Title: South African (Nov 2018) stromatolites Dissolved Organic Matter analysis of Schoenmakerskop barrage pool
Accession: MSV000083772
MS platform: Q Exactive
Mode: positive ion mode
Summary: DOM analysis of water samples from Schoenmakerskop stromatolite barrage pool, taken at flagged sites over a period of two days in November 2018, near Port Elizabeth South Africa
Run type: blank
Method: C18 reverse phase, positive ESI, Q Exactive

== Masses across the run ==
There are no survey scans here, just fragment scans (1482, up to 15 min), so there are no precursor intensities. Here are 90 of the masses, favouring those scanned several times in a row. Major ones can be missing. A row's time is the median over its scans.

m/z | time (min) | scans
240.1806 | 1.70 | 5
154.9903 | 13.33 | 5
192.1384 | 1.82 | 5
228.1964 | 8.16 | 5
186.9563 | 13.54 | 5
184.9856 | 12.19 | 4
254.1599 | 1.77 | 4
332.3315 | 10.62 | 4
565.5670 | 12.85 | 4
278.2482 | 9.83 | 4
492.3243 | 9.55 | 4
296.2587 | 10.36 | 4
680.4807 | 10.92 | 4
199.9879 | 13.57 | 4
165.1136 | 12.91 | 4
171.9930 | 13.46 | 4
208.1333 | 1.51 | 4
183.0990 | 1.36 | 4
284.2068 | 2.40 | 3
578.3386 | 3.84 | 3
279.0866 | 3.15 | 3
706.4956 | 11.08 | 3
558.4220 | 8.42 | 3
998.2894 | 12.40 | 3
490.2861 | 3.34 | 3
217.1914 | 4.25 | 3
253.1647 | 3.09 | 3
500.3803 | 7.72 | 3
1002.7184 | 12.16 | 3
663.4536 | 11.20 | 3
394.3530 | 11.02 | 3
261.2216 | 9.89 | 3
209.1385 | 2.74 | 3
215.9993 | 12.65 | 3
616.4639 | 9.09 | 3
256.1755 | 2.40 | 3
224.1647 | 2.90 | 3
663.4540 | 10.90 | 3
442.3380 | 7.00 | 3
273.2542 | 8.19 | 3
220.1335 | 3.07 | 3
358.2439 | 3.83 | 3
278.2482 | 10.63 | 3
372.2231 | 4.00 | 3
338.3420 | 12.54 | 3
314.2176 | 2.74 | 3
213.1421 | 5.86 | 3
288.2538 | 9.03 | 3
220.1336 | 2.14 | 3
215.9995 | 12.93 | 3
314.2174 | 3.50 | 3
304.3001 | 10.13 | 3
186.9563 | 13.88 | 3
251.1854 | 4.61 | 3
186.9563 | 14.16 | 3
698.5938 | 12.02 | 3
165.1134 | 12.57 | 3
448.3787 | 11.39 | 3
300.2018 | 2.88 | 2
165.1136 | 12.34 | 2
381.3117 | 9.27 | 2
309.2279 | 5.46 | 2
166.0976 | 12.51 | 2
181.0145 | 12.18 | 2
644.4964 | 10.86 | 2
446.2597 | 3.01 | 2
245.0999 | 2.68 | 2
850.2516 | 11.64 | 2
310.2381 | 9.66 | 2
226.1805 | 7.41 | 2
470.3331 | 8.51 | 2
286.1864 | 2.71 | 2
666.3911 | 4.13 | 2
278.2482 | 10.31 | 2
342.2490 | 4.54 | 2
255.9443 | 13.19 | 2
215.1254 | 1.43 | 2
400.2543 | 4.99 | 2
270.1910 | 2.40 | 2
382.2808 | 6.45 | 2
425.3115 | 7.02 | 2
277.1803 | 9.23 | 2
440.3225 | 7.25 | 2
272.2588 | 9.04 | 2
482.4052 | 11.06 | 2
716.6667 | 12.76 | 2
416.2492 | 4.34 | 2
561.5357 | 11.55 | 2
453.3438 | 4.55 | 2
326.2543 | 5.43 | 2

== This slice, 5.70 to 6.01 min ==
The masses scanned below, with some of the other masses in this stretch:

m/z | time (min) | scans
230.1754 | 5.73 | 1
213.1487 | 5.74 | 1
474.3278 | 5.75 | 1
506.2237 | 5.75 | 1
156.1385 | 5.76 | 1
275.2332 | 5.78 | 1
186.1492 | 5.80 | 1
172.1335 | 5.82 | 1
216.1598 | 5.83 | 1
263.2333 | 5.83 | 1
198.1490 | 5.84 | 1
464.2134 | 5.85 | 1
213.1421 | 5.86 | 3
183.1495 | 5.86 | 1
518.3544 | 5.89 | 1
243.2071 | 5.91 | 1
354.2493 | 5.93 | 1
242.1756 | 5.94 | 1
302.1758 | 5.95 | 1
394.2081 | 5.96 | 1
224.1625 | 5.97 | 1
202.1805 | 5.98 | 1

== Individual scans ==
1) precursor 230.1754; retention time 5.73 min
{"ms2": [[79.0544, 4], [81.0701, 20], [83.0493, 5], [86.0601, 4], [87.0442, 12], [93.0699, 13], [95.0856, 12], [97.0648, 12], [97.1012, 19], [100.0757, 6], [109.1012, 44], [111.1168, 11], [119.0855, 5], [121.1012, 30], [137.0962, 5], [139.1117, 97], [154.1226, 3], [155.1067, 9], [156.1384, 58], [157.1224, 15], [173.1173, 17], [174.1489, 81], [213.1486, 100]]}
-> Ion formula C12H24NO3+; adduct and structure open. Estimated probability 0.99.
Peak assignments: 81.0701 C6H9+ loss of C6H15NO3 | 83.0493 C5H7O+ loss of C7H17NO2 | 87.0442 C4H7O2+ loss of C8H17NO | 93.0699 C7H9+ | 95.0856 C7H11+ loss of C5H13NO3 | 97.0648 C6H9O+ loss of C6H15NO2 | 97.1012 C7H13+ loss of C5H11NO3 | 100.0757 C5H10NO+ loss of C7H14O2 | 109.1012 C8H13+ loss of C4H11NO3 | 111.1168 C8H15+ loss of C4H9NO3 | 119.0855 C9H11+ | 121.1012 C9H13+ | 137.0962 C9H13O+ | 139.1117 C9H15O+ loss of C3H9NO2 | 155.1067 C9H15O2+ loss of C3H9NO | 156.1384 C9H18NO+ loss of C3H6O2 | 157.1224 C9H17O2+ loss of C3H7NO | 173.1173 C9H17O3+ loss of C3H7N | 174.1489 C9H20NO2+ loss of C3H4O | 213.1486 C12H21O3+ loss of NH3

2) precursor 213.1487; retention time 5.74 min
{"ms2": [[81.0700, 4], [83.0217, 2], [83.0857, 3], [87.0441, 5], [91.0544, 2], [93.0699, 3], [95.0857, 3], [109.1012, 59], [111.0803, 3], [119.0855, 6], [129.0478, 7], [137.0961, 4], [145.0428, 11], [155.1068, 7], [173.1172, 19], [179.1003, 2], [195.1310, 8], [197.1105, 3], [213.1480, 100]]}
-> Ion formula C12H21O3+; adduct and structure open. Estimated probability 0.98.
Peak assignments: 81.0700 C6H9+ loss of C6H12O3 | 83.0857 C6H11+ loss of C6H10O3 | 87.0441 C4H7O2+ loss of C8H14O | 93.0699 C7H9+ loss of C5H12O3 | 95.0857 C7H11+ loss of C5H10O3 | 109.1012 C8H13+ loss of C4H8O3 | 111.0803 C7H11O+ loss of C5H10O2 | 119.0855 C9H11+ | 137.0961 C9H13O+ loss of C3H8O2 | 155.1068 C9H15O2+ loss of C3H6O | 173.1172 C9H17O3+ loss of C3H4 | 213.1480 C12H21O3+ (precursor)

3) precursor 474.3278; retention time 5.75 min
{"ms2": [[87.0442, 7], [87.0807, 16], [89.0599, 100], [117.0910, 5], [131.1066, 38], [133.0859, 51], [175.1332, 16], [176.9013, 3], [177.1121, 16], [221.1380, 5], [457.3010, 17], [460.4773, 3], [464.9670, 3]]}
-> Ion C21H48NO10+, likely [M+NH4]+ of C21H44O10; structure open. Estimated probability 1.00. Class: Organooxygen compounds.
Structure candidates for C21H44O10 [M+NH4]+, most likely first: CCCOCCOCCOCCOCCOCCOCCOCCOCCOCCO, p=44% | CC(C)OCCOCCOCCOCCOCCOCCOCCOCCOCCO, p=14% | CC(C)C(O)COCCOCCOCCOCCOCCOCCOCCOCCO, p=4% | other, p=38%
Peak assignments: 87.0442 C4H7O2+ | 87.0807 C5H11O+ | 89.0599 C4H9O2+ | 117.0910 C6H13O2+ | 131.1066 C7H15O2+ | 133.0859 C6H13O3+ | 175.1332 C9H19O3+ | 177.1121 C8H17O4+ | 221.1380 C10H21O5+ | 457.3010 C21H45O10+ loss of NH3

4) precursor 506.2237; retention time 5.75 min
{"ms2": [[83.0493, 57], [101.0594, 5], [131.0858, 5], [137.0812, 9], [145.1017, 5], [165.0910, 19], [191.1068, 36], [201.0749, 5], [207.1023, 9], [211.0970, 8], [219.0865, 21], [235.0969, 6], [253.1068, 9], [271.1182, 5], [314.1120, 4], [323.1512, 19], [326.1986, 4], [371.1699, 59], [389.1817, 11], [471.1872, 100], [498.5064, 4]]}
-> C22H36NO12+ fits the precursor's mass; [M+NH4]+ of C22H32O12. Structure not assigned.
Peak assignments: 83.0493 C5H7O+ | 101.0594 C5H9O2+ | 131.0858 C10H11+ | 137.0812 C5H13O4+ | 145.1017 C11H13+ | 165.0910 C10H13O2+ | 191.1068 C12H15O2+ | 201.0749 C9H13O5+ | 207.1023 C12H15O3+ | 211.0970 C11H15O4+ | 219.0865 C9H15O6+ | 235.0969 C13H15O4+ | 253.1068 C13H17O5+ | 271.1182 C13H19O6+ | 323.1512 C20H21NO3+• | 371.1699 C18H27O8+ loss of C4H9NO4 | 389.1817 C18H29O9+ loss of C4H7NO3 | 471.1872 C22H31O11+ loss of H2O + NH3

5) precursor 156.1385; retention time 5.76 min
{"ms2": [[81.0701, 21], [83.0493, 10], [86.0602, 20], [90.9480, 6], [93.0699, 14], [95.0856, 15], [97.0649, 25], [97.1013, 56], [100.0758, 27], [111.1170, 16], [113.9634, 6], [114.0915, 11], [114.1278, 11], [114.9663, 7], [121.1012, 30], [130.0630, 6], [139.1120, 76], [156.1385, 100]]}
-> Ion formula C9H18NO+; adduct and structure open. Estimated probability 0.99.
Peak assignments: 81.0701 C6H9+ loss of C3H9NO | 83.0493 C5H7O+ loss of C4H11N | 86.0602 C4H8NO+ loss of C5H10 | 93.0699 C7H9+ | 95.0856 C7H11+ loss of C2H7NO | 97.0649 C6H9O+ loss of C3H9N | 97.1013 C7H13+ loss of C2H5NO | 100.0758 C5H10NO+ loss of C4H8 | 111.1170 C8H15+ loss of CH3NO | 114.0915 C6H12NO+ loss of C3H6 | 114.1278 C7H16N+ loss of C2H2O | 121.1012 C9H13+ loss of H2O + NH3 | 139.1120 C9H15O+ loss of NH3 | 156.1385 C9H18NO+ (precursor)

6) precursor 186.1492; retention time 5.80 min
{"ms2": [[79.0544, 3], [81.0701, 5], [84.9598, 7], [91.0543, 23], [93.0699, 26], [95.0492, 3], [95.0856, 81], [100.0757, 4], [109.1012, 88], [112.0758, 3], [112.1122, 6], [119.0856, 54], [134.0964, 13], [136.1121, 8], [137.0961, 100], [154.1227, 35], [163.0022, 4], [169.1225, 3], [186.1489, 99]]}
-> Ion formula C10H20NO2+; adduct and structure open. Estimated probability 1.00.
Peak assignments: 81.0701 C6H9+ loss of C4H11NO2 | 91.0543 C7H7+ | 93.0699 C7H9+ | 95.0856 C7H11+ loss of C3H9NO2 | 100.0757 C5H10NO+ loss of C5H10O | 109.1012 C8H13+ loss of C2H7NO2 | 112.1122 C7H14N+ loss of C3H6O2 | 119.0856 C9H11+ | 134.0964 C9H12N+ | 136.1121 C9H14N+ | 137.0961 C9H13O+ | 154.1227 C9H16NO+ loss of CH4O | 186.1489 C10H20NO2+ (precursor)

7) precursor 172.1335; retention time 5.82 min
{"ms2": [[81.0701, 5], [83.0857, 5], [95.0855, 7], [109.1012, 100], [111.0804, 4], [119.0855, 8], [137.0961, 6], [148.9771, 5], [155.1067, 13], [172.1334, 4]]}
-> Ion C9H18NO2+, likely [M+NH4]+ of C9H14O2; structure open. Estimated probability 0.83.
Peak assignments: 81.0701 C6H9+ loss of C3H9NO2 | 83.0857 C6H11+ loss of C3H7NO2 | 95.0855 C7H11+ loss of C2H7NO2 | 109.1012 C8H13+ loss of CH5NO2 | 119.0855 C9H11+ loss of 2 H2O + NH3 | 137.0961 C9H13O+ loss of H2O + NH3 | 155.1067 C9H15O2+ loss of NH3 | 172.1334 C9H18NO2+ (precursor)

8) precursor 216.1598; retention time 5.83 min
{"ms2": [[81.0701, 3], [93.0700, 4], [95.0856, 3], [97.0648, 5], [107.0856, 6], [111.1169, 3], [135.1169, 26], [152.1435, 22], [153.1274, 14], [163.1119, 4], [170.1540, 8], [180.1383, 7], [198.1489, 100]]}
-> Ion C11H22NO3+, likely [M+H]+ of C11H21NO3; structure open. Estimated probability 1.00.
Structure candidates for C11H21NO3 [M+H]+, most likely first: 11-amino-11-oxoundecanoic acid, NC(=O)CCCCCCCCCC(=O)O (in silico), p=19% | 11-amino-2-oxoundecanoic acid, NCCCCCCCCCC(=O)C(=O)O, p=3% | other, p=78%
Peak assignments: 93.0700 C7H9+ | 97.0648 C6H9O+ loss of C5H13NO2 | 107.0856 C8H11+ | 135.1169 C10H15+ | 152.1435 C10H18N+ loss of CH2O2 + H2O | 153.1274 C10H17O+ loss of CH5NO2 | 163.1119 C11H15O+ loss of 2 H2O + NH3 | 170.1540 C10H20NO+ loss of CH2O2 | 180.1383 C11H18NO+ loss of 2 H2O | 198.1489 C11H20NO2+ loss of H2O

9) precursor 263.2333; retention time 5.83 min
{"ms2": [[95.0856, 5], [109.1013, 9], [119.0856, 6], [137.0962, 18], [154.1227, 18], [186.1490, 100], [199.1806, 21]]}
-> Formula candidates: C13H31N2O3+, score 0.50. If right, neutral C13H30N2O3, [M+H]+. If C13H31N2O3+: peaks explained: 199.1806 C11H23N2O+, 186.1490 C10H20NO2+, 137.0962 C9H13O+, 119.0856 C9H11+, 109.1013 C8H13+, 95.0856 C7H11+. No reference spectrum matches.

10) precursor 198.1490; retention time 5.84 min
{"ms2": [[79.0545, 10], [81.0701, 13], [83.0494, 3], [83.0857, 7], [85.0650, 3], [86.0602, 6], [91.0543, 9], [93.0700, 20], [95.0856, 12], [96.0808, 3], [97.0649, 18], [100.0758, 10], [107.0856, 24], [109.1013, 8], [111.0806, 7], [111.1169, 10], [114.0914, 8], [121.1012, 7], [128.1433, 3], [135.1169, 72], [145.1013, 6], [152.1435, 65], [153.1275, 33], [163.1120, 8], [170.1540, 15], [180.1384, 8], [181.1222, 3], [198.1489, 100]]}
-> Comes out with scan 8, and together they fit one molecule, C11H21NO3, as [M+H]+ there and [M+H-H2O]+ here. So this ion is probably C11H20NO2+.
Peak assignments: 79.0545 C6H7+ loss of C5H13NO2 | 81.0701 C6H9+ loss of C5H11NO2 | 83.0494 C5H7O+ loss of C6H13NO | 83.0857 C6H11+ loss of C5H9NO2 | 85.0650 C5H9O+ loss of C6H11NO | 86.0602 C4H8NO+ loss of C7H12O | 91.0543 C7H7+ | 93.0700 C7H9+ loss of C4H11NO2 | 95.0856 C7H11+ loss of C4H9NO2 | 96.0808 C6H10N+ loss of C5H10O2 | 97.0649 C6H9O+ loss of C5H11NO | 100.0758 C5H10NO+ loss of C6H10O | 107.0856 C8H11+ loss of C3H9NO2 | 109.1013 C8H13+ loss of C3H7NO2 | 111.0806 C7H11O+ loss of C4H9NO | 111.1169 C8H15+ loss of C3H5NO2 | 114.0914 C6H12NO+ loss of C5H8O | 121.1012 C9H13+ loss of C2H7NO2 | 128.1433 C8H18N+ loss of C3H2O2 | 135.1169 C10H15+ loss of CH5NO2 | 145.1013 C11H13+ loss of 2 H2O + NH3 | 152.1435 C10H18N+ loss of CH2O2 | 153.1275 C10H17O+ loss of CH3NO | 163.1120 C11H15O+ loss of H2O + NH3 | 170.1540 C10H20NO+ loss of CO | 180.1384 C11H18NO+ loss of H2O | 181.1222 C11H17O2+ loss of NH3 | 198.1489 C11H20NO2+ (precursor)

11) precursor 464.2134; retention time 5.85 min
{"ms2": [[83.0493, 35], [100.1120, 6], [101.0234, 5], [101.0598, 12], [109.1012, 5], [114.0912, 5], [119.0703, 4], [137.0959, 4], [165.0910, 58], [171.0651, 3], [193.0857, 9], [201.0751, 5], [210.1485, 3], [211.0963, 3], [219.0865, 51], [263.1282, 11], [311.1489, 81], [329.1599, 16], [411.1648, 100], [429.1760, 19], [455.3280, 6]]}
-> Ion formula C20H34NO11+; adduct and structure open. Estimated probability 0.99.
Peak assignments: 83.0493 C5H7O+ | 101.0234 C4H5O3+ | 101.0598 C5H9O2+ | 109.1012 C8H13+ | 119.0703 C5H11O3+ | 137.0959 C9H13O+ | 165.0910 C10H13O2+ | 193.0857 C11H13O3+ | 201.0751 C9H13O5+ | 219.0865 C9H15O6+ | 311.1489 C16H23O6+ loss of C4H11NO5 | 329.1599 C16H25O7+ loss of C4H9NO4 | 411.1648 C20H27O9+ loss of 2 H2O + NH3 | 429.1760 C20H29O10+ loss of H2O + NH3

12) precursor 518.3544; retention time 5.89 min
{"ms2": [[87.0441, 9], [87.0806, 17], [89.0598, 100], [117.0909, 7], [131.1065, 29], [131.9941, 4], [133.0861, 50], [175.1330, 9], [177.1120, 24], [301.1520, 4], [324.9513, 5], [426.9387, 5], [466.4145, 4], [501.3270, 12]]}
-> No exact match. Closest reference: dodecaethylene glycol, OCCOCCOCCOCCOCCOCCOCCOCCOCCOCCOCCOCCO ([M+NH4]+ 564.3590), shifted by -46.0055 (-CH2O2). 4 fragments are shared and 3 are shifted. That gives C23H48O11 ([M+NH4]+). Treat the relationship as a lead only.
Peak assignments: 87.0441 C4H7O2+ | 87.0806 C5H11O+ | 89.0598 C4H9O2+ | 117.0909 C6H13O2+ | 131.1065 C7H15O2+ | 133.0861 C6H13O3+ | 175.1330 C9H19O3+ | 177.1120 C8H17O4+ | 501.3270 C23H49O11+ loss of NH3

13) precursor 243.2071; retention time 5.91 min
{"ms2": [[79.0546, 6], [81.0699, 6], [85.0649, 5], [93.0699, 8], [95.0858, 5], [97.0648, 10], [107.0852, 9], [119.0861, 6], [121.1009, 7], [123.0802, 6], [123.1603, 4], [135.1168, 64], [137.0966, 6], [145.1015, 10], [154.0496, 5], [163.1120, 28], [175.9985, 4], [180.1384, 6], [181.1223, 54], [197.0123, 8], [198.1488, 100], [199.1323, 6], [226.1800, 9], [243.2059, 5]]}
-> Ion formula C13H27N2O2+; adduct and structure open. Another ion of the same compound would help confirm this. Estimated probability 0.96.
Peak assignments: 79.0546 C6H7+ | 81.0699 C6H9+ loss of C7H18N2O2 | 85.0649 C5H9O+ loss of C8H18N2O | 93.0699 C7H9+ | 95.0858 C7H11+ loss of C6H16N2O2 | 97.0648 C6H9O+ loss of C7H18N2O | 107.0852 C8H11+ | 119.0861 C9H11+ | 121.1009 C9H13+ | 123.0802 C8H11O+ | 135.1168 C10H15+ | 180.1384 C11H18NO+ | 198.1488 C11H20NO2+ loss of C2H7N | 226.1800 C13H24NO2+ loss of NH3 | 243.2059 C13H27N2O2+ (precursor)

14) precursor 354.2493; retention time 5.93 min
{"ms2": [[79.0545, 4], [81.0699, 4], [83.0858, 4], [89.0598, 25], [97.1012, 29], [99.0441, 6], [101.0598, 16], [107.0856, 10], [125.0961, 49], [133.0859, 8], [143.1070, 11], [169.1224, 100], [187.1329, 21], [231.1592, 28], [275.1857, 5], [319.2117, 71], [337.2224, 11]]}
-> Ion C16H36NO7+, likely [M+NH4]+ of C16H32O7; structure open. Estimated probability 1.00.
Peak assignments: 83.0858 C6H11+ | 89.0598 C4H9O2+ | 97.1012 C7H13+ | 99.0441 C5H7O2+ | 101.0598 C5H9O2+ | 107.0856 C8H11+ | 125.0961 C8H13O+ | 133.0859 C6H13O3+ | 143.1070 C8H15O2+ | 169.1224 C10H17O2+ | 187.1329 C10H19O3+ | 275.1857 C14H27O5+ | 319.2117 C16H31O6+ loss of H2O + NH3 | 337.2224 C16H33O7+ loss of NH3

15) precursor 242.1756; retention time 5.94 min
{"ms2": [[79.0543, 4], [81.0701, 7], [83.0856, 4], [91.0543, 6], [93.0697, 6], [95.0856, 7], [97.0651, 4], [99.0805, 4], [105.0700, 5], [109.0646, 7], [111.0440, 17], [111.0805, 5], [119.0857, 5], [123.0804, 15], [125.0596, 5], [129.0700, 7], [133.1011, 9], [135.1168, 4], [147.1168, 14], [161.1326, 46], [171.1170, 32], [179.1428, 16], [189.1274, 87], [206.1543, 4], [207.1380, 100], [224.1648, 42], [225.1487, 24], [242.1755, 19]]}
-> Ion formula C13H24NO3+; adduct and structure open. Estimated probability 0.99.
Peak assignments: 81.0701 C6H9+ loss of C7H15NO3 | 83.0856 C6H11+ loss of C7H13NO3 | 91.0543 C7H7+ | 93.0697 C7H9+ loss of C6H15NO3 | 95.0856 C7H11+ loss of C6H13NO3 | 97.0651 C6H9O+ loss of C7H15NO2 | 105.0700 C8H9+ | 109.0646 C7H9O+ loss of C6H15NO2 | 111.0440 C6H7O2+ loss of C7H17NO | 111.0805 C7H11O+ loss of C6H13NO2 | 119.0857 C9H11+ | 123.0804 C8H11O+ loss of C5H13NO2 | 125.0596 C7H9O2+ loss of C6H15NO | 129.0700 C10H9+ | 133.1011 C10H13+ | 147.1168 C11H15+ | 161.1326 C12H17+ | 171.1170 C13H15+ | 179.1428 C12H19O+ loss of CH5NO2 | 189.1274 C13H17O+ loss of 2 H2O + NH3 | 206.1543 C13H20NO+ loss of 2 H2O | 207.1380 C13H19O2+ loss of H2O + NH3 | 224.1648 C13H22NO2+ loss of H2O | 225.1487 C13H21O3+ loss of NH3 | 242.1755 C13H24NO3+ (precursor)

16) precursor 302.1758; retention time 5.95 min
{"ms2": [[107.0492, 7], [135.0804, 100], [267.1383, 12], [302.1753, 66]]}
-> Ion formula C18H24NO3+; adduct and structure open. Estimated probability 1.00.
Peak assignments: 107.0492 C7H7O+ loss of C11H17NO2 | 135.0804 C9H11O+ loss of C9H13NO2 | 267.1383 C18H19O2+ loss of H2O + NH3 | 302.1753 C18H24NO3+ (precursor)

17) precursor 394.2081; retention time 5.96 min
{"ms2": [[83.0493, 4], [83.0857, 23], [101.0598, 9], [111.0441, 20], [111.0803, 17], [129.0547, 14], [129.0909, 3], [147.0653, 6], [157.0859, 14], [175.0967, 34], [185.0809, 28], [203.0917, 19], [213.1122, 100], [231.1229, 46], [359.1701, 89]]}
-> Ion C17H32NO9+, likely [M+NH4]+ of C17H28O9; structure open. Estimated probability 0.95.
Peak assignments: 83.0493 C5H7O+ | 83.0857 C6H11+ | 101.0598 C5H9O2+ | 111.0441 C6H7O2+ | 111.0803 C7H11O+ | 129.0547 C6H9O3+ | 147.0653 C6H11O4+ | 157.0859 C8H13O3+ | 175.0967 C8H15O4+ | 185.0809 C9H13O4+ | 203.0917 C9H15O5+ loss of C8H17NO4 | 213.1122 C11H17O4+ loss of C6H15NO5 | 231.1229 C11H19O5+ loss of C6H13NO4 | 359.1701 C17H27O8+ loss of H2O + NH3

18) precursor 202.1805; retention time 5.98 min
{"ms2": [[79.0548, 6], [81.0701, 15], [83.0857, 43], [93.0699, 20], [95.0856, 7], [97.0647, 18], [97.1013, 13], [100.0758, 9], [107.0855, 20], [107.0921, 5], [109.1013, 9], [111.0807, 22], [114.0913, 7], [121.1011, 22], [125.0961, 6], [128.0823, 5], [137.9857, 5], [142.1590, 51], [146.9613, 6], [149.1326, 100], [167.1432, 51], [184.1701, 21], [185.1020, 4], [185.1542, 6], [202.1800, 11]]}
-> Ion formula C11H24NO2+; adduct and structure open. Estimated probability 1.00.
Peak assignments: 79.0548 C6H7+ | 81.0701 C6H9+ | 83.0857 C6H11+ loss of C5H13NO2 | 93.0699 C7H9+ | 95.0856 C7H11+ | 97.0647 C6H9O+ | 97.1013 C7H13+ loss of C4H11NO2 | 100.0758 C5H10NO+ loss of C6H14O | 107.0855 C8H11+ | 109.1013 C8H13+ | 111.0807 C7H11O+ | 114.0913 C6H12NO+ loss of C5H12O | 121.1011 C9H13+ | 125.0961 C8H13O+ | 142.1590 C9H20N+ loss of C2H4O2 | 149.1326 C11H17+ loss of 2 H2O + NH3 | 167.1432 C11H19O+ loss of H2O + NH3 | 184.1701 C11H22NO+ loss of H2O | 185.1542 C11H21O2+ loss of NH3 | 202.1800 C11H24NO2+ (precursor)

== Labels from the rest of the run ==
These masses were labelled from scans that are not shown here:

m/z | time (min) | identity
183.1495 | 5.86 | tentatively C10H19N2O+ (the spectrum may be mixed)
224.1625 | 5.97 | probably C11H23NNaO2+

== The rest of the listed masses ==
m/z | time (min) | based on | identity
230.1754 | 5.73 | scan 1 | C12H24NO3+
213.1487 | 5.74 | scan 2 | C12H21O3+
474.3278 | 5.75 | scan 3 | probably C21H44O10 [M+NH4]+, in a PEG-type series, so probably a contaminant
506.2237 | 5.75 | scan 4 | probably C22H32O12 [M+NH4]+
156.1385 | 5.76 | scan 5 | C9H18NO+
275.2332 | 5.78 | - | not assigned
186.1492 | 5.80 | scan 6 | C10H20NO2+
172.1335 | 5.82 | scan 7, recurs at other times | probably C9H14O2 [M+NH4]+ (perhaps background, or a peak's tail)
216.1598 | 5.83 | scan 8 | probably C11H21NO3 [M+H]+
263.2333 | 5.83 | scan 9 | not assigned
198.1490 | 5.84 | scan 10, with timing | probably [M+H-H2O]+ of the molecule that gives 216.1598 (C11H21NO3)
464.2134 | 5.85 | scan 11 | C20H34NO11+
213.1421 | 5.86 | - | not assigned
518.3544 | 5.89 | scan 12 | probably C23H48O11 [M+NH4]+, in a PEG-type series, so probably a contaminant
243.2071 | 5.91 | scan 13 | probably C13H27N2O2+
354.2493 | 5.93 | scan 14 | probably C16H32O7 [M+NH4]+
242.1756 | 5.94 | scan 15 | C13H24NO3+
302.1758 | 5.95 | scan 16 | C18H24NO3+
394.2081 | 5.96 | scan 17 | probably C17H28O9 [M+NH4]+
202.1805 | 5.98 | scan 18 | C11H24NO2+

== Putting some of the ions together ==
- At 5.83 min, 2 masses probably come from one molecule, C11H21NO3: 216.1598 [M+H]+ and 198.1490 [M+H-H2O]+.